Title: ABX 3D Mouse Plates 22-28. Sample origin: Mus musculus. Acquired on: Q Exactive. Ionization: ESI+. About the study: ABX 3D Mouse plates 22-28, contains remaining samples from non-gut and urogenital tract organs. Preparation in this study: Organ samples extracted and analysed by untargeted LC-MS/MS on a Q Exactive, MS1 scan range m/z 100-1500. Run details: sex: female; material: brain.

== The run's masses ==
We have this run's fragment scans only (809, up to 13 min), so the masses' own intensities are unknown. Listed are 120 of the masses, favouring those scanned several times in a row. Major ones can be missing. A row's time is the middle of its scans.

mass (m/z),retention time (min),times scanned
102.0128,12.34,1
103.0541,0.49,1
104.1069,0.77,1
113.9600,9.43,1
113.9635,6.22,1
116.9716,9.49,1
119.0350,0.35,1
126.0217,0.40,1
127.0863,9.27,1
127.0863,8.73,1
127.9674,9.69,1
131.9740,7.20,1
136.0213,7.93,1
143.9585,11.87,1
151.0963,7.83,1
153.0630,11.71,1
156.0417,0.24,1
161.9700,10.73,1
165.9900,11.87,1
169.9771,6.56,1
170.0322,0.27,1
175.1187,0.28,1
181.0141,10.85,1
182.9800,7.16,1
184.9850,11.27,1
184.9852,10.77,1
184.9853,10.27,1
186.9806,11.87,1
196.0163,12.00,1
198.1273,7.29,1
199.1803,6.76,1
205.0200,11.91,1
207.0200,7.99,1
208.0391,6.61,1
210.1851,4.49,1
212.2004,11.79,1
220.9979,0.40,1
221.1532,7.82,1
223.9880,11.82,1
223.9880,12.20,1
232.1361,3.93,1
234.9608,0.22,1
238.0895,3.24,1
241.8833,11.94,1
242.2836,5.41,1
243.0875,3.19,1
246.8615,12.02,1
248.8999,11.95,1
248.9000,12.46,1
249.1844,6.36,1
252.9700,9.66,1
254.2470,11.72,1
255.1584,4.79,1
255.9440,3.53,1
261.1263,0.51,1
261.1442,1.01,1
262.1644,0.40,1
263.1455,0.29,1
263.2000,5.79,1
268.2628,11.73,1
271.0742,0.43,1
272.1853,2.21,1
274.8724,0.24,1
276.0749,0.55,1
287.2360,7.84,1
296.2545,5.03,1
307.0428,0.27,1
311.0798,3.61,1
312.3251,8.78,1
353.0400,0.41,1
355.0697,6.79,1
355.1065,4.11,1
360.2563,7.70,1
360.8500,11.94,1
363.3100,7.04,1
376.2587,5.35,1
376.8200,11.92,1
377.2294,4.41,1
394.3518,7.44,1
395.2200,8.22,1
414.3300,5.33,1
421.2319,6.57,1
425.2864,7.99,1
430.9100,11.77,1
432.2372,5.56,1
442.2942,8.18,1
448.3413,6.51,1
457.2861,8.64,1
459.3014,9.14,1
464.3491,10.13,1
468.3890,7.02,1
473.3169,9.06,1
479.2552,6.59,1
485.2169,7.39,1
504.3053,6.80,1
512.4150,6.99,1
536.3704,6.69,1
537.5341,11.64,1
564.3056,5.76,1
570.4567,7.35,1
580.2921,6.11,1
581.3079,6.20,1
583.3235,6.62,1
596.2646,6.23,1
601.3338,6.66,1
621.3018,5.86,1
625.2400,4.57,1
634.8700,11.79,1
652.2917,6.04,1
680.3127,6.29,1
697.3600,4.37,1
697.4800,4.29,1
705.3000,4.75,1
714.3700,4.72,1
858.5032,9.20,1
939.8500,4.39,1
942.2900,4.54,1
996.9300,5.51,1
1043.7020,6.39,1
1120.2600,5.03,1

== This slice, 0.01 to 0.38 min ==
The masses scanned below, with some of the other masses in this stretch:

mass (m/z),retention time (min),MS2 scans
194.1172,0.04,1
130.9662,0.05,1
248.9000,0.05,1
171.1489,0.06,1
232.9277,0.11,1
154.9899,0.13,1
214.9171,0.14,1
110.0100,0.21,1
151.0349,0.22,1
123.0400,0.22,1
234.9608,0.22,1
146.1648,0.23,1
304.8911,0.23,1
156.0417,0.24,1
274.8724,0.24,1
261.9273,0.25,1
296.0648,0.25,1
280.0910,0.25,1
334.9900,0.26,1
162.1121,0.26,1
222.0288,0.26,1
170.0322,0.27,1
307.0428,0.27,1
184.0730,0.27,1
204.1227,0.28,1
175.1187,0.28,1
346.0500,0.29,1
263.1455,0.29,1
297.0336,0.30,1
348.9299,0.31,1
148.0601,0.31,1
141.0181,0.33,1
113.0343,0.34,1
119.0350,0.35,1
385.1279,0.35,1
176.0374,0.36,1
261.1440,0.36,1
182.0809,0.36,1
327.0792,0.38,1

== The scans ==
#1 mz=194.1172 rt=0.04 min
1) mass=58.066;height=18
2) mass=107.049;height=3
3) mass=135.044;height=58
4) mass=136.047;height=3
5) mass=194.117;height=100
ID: Tentatively (4-carboxyphenyl)methyl-trimethylazanium, C[N+](C)(C)Cc1ccc(C(=O)O)cc1 (C11H16NO2, [M]+). Estimated probability 0.58.
Peak formulas, by exact mass: 58.066 = C3H8N+; 107.049 = C7H7O+ loss of C4H9NO; 135.044 = C8H7O2+ loss of C3H9N; 194.117 = C11H16NO2+ (precursor)
Candidates for C11H16NO2 [M]+, with the chance of each: (4-carboxyphenyl)methyl-trimethylazanium, C[N+](C)(C)Cc1ccc(C(=O)O)cc1 58%; (3-carboxyphenyl)methyl-trimethylazanium, C[N+](C)(C)Cc1cccc(C(=O)O)c1 6%; not listed 36%

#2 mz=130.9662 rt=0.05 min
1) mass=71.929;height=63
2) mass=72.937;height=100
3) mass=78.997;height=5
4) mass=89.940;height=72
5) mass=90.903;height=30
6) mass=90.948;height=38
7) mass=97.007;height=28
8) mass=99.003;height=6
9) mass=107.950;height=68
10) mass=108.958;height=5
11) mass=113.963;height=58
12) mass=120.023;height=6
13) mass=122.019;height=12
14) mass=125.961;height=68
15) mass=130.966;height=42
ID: Likely iron adduct ion: FeC2H5NO2+. Estimated probability 0.97.

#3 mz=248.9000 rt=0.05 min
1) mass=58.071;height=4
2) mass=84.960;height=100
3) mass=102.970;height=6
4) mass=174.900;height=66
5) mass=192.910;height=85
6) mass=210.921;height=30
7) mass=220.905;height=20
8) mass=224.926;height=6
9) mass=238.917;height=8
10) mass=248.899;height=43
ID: Reads as inorganic or metal-containing ion. Estimated probability 0.80.

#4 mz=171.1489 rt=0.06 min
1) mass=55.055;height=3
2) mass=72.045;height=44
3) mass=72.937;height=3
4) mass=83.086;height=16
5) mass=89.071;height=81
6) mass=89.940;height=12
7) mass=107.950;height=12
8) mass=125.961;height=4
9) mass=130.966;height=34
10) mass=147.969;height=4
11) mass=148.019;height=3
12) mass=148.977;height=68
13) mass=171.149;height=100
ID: Tentatively 3-Cyclohexyl-1,1-dimethylurea, CN(C)C(=O)NC1CCCCC1 (C9H18N2O, [M+H]+). Estimated probability 0.60.
Peak formulas, by exact mass: 72.045 = C3H6NO+ loss of C6H13N; 83.086 = C6H11+ loss of C3H8N2O; 89.071 = C3H9N2O+ loss of C6H10; 171.149 = C9H19N2O+ (precursor)
Candidates for C9H18N2O [M+H]+, with the chance of each: 3-Cyclohexyl-1,1-dimethylurea, CN(C)C(=O)NC1CCCCC1 60%; not listed 40%

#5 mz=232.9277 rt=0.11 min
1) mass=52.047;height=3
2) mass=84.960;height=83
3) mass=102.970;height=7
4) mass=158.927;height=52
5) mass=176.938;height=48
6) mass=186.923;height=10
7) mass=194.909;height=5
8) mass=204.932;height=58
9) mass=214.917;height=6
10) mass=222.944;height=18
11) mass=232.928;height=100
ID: Reads as inorganic or metal-containing ion. Estimated probability 0.80.

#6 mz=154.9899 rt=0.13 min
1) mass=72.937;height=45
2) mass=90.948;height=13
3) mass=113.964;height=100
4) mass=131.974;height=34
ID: Reads as inorganic or metal-containing ion. Estimated probability 0.80.

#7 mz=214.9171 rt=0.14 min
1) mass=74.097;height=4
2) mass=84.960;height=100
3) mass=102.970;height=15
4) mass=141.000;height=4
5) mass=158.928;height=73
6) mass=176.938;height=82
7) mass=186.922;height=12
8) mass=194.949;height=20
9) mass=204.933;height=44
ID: Reads as inorganic or metal-containing ion. Estimated probability 0.80.

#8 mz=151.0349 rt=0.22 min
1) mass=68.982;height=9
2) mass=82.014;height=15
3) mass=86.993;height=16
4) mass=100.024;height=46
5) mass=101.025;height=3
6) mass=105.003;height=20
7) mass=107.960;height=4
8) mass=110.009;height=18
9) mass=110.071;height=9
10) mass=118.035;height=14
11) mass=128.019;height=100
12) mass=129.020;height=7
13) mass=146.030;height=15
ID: Likely magnesium adduct ion: MgC5H7N2O2+. Estimated probability 0.79.

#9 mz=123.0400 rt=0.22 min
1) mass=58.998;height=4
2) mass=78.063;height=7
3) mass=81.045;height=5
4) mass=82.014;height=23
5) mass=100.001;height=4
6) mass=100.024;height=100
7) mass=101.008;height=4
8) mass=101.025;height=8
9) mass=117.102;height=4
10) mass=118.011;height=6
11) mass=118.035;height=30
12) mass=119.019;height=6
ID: Likely magnesium adduct ion: MgC4H7N2O+. Estimated probability 0.89.

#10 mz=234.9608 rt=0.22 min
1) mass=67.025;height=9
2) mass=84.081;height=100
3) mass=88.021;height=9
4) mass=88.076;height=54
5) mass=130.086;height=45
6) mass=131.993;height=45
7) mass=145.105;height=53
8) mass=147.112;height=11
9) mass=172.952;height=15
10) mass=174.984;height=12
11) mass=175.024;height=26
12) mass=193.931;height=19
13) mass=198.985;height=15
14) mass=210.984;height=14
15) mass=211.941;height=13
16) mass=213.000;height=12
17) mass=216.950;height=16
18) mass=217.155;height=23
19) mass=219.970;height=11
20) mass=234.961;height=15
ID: Reads as inorganic or metal-containing ion. This scan alone may not settle the call. Estimated probability 0.78.

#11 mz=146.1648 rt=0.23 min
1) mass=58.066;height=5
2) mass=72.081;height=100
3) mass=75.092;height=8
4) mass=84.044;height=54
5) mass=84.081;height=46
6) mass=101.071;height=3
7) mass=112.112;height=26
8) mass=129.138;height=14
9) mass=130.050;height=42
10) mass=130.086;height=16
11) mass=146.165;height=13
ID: Best structure, with high confidence: spermidine, NCCCCNCCCN (C7H19N3, [M+H]+). Some main peaks are unassigned, so the spectrum may be mixed.

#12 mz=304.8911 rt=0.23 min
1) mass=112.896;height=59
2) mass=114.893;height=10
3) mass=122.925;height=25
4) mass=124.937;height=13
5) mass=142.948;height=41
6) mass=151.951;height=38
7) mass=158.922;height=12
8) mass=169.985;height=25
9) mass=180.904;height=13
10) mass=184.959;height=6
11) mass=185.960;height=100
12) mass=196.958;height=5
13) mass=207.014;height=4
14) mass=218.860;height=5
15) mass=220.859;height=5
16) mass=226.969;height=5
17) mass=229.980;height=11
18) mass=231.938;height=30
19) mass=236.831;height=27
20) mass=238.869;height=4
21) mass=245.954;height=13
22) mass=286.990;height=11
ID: Reads as inorganic or metal-containing ion. Estimated probability 0.80.

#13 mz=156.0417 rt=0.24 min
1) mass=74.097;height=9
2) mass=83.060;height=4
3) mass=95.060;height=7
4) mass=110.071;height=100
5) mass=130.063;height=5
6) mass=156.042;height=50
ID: Reads as inorganic or metal-containing ion. This scan alone may not settle the call. Estimated probability 0.73.

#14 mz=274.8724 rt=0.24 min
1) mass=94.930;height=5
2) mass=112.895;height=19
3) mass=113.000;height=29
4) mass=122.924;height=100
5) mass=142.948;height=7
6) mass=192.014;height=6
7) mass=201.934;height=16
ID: Reads as inorganic or metal-containing ion. Estimated probability 0.80.

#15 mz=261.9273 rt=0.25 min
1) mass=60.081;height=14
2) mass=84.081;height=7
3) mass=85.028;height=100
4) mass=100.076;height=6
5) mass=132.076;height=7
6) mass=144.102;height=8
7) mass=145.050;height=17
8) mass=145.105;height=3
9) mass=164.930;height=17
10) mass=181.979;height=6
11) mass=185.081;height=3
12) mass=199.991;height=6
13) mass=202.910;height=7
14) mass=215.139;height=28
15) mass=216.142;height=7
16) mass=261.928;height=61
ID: Fragments with one fitting formula: 60.081 C3H10N+.

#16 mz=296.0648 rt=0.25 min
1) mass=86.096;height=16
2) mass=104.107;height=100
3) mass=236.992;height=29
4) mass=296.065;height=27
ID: [M+K]+ of C8H20NO6P, probably Glycero-3-phosphocholine, C[N+](C)(C)CCOP(=O)([O-])OCC(O)CO. Estimated probability 0.87. Likely class: Glycerophospholipids.
Peak formulas, by exact mass: 86.096 = C5H12N+; 104.107 = C5H14NO+ choline; 236.992 = C5H11KO6P+ from *CCOP(=O)([O-])OCC(O)CO; 296.065 = C8H20KNO6P+ (precursor)
Candidates for C8H20NO6P [M+K]+, with the chance of each: Glycero-3-phosphocholine, C[N+](C)(C)CCOP(=O)([O-])OCC(O)CO 87%; not listed 13%

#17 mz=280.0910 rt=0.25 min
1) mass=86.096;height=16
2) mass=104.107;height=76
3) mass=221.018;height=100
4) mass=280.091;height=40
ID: Appears at about the same time as scan 16, and together they fit one molecule, C8H20NO6P, as [M+K]+ there and [M+Na]+ here. Best structure, with high confidence: Glycero-3-phosphocholine, C[N+](C)(C)CCOP(=O)([O-])OCC(O)CO (C8H20NO6P, [M+Na]+). Estimated probability 0.98. Likely class: Glycerophospholipids.
Peak formulas, by exact mass: 86.096 = C5H12N+; 104.107 = C5H14NO+ choline; 221.018 = C5H11NaO6P+ from *CCOP(=O)([O-])OCC(O)CO; 280.091 = C8H20NNaO6P+ (precursor)
Candidates for C8H20NO6P [M+Na]+, with the chance of each: Glycero-3-phosphocholine, C[N+](C)(C)CCOP(=O)([O-])OCC(O)CO 98%; not listed 2%

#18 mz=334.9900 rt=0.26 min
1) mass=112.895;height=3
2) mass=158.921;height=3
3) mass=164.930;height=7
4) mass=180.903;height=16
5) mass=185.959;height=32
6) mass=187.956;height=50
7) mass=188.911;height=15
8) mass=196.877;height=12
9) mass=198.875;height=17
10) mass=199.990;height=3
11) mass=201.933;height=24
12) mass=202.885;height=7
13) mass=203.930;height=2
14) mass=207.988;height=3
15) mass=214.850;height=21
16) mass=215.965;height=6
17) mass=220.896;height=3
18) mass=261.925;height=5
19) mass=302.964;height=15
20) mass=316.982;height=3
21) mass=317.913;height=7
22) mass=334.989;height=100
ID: Reads as inorganic or metal-containing ion. Estimated probability 0.80.

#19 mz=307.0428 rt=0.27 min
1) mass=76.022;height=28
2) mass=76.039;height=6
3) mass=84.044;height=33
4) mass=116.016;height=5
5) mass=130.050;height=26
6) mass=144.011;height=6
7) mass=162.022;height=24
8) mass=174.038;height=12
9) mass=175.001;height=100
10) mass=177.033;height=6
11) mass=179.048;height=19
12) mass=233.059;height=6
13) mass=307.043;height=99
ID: Precursor loses C5H8O4 to 175.001. Fragments with one fitting formula: 130.050 C5H8NO3+, 84.044 C4H6NO+, 76.039 C2H6NO2+.

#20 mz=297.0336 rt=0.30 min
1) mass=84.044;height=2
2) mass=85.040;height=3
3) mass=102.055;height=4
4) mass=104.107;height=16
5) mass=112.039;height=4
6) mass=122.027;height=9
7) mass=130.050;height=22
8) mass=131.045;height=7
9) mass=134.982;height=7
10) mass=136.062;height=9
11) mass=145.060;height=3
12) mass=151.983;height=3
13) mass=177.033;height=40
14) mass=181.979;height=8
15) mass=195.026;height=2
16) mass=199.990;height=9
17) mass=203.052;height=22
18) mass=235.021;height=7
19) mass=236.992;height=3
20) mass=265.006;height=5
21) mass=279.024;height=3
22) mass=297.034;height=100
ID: Tentative composition C7H15NaO9P+. Another ion of the same compound would help confirm this.

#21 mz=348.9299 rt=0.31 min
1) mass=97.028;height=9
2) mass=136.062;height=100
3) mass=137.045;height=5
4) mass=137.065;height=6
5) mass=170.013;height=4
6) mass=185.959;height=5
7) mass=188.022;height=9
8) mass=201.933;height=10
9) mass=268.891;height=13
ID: Reads as inorganic or metal-containing ion. This scan alone may not settle the call. Estimated probability 0.78.

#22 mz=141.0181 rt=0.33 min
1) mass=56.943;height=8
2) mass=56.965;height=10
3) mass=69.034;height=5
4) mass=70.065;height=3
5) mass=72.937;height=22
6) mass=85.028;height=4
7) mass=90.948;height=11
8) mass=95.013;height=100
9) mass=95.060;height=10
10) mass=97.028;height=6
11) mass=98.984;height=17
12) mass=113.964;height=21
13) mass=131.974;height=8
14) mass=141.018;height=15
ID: Likely formula C6H4O4 ([M+H]+, ion C6H5O4+). Estimated probability 0.94.
Peak formulas, by exact mass: 69.034 = C4H5O+ loss of C2O3; 95.013 = C5H3O2+ loss of CH2O2; 97.028 = C5H5O2+ loss of CO2; 141.018 = C6H5O4+ (precursor)
Candidates for C6H4O4 [M+H]+, with the chance of each: 2-(furan-2-yl)-2-oxoacetic acid, O=C(O)C(=O)c1ccco1 51%; 2,5-dioxohex-3-ynoic acid, CC(=O)C#CC(=O)C(=O)O 7%; not listed 42%

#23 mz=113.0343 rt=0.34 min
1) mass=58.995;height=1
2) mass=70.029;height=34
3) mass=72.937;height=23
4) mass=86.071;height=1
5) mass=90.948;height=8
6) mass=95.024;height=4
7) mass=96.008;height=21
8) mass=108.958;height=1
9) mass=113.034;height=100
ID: Uracil, C4H4N2O2, [M+H]+, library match (level 2). SMILES O=c1cc[nH]c(=O)[nH]1. Belongs to Organoheterocyclic compounds / Diazines.
Peak formulas, by exact mass: 70.029 = C3H4NO+ loss of HNCO; 95.024 = C4H3N2O+ loss of H2O; 96.008 = C4H2NO2+ loss of NH3; 113.034 = C4H5N2O2+ (precursor)

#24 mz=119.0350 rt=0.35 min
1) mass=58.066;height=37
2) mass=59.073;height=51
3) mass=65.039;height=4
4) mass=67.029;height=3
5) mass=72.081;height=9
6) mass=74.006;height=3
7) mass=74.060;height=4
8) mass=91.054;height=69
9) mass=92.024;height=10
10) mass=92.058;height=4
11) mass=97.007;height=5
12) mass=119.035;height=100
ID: Ion formula C5H3N4+; adduct and structure open. Another ion of the same compound would help confirm this.

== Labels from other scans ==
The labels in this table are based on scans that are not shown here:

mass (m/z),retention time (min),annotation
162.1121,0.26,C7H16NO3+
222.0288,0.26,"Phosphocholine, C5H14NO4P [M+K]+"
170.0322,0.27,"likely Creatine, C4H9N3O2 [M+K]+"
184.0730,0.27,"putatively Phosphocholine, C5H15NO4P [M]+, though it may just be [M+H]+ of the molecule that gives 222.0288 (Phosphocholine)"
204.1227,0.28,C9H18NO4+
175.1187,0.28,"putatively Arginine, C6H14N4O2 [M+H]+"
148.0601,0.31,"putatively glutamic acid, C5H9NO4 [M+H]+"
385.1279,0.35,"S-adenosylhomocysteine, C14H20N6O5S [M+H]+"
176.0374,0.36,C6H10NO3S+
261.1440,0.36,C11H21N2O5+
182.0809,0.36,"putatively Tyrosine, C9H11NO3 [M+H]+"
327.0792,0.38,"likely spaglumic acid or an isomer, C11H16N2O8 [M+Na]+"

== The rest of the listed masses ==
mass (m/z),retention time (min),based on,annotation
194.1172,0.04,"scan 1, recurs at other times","tentatively (4-carboxyphenyl)methyl-trimethylazanium, C11H16NO2 [M]+, usually a lab contaminant (perhaps background, or a peak's tail)"
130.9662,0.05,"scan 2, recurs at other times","probably an iron adduct ion (perhaps background, or a peak's tail)"
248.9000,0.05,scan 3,probably an inorganic or metal-containing ion
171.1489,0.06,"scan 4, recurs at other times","tentatively 3-Cyclohexyl-1,1-dimethylurea, C9H18N2O [M+H]+ (perhaps background, or a peak's tail)"
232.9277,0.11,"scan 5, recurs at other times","probably an inorganic or metal-containing ion (perhaps background, or a peak's tail)"
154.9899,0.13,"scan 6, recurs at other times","probably an inorganic or metal-containing ion (perhaps background, or a peak's tail)"
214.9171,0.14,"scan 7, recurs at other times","probably an inorganic or metal-containing ion (perhaps background, or a peak's tail)"
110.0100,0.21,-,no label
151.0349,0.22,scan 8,probably a magnesium adduct ion
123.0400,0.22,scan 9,probably a magnesium adduct ion
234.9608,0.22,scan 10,probably an inorganic or metal-containing ion
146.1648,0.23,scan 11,"likely spermidine, C7H19N3 [M+H]+ (the spectrum may be mixed)"
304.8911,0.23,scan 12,probably an inorganic or metal-containing ion
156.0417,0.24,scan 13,probably an inorganic or metal-containing ion
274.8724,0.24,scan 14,probably an inorganic or metal-containing ion
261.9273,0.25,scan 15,no label
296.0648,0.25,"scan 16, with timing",probably [M+K]+ of the molecule that gives 280.0910 (Glycero-3-phosphocholine)
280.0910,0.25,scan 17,"Glycero-3-phosphocholine, C8H20NO6P [M+Na]+"
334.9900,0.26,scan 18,probably an inorganic or metal-containing ion
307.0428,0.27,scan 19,no label
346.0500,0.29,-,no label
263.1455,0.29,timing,probably [2M+H]+ of the molecule that gives 170.0322 (likely Creatine)
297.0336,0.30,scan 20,tentatively C7H15NaO9P+
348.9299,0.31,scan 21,probably an inorganic or metal-containing ion
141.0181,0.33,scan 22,probably C6H4O4 [M+H]+
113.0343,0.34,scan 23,"putatively Uracil, C4H4N2O2 [M+H]+"
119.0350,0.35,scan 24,probably C5H3N4+

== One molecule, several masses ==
- At 0.25 min, 2 masses probably come from one molecule, Glycero-3-phosphocholine (C8H20NO6P): 280.0910 [M+Na]+ and 296.0648 [M+K]+.
- At 0.27 min, 2 masses probably come from one molecule, likely Creatine (C4H9N3O2): 170.0322 [M+K]+ and 263.1455 [2M+H]+.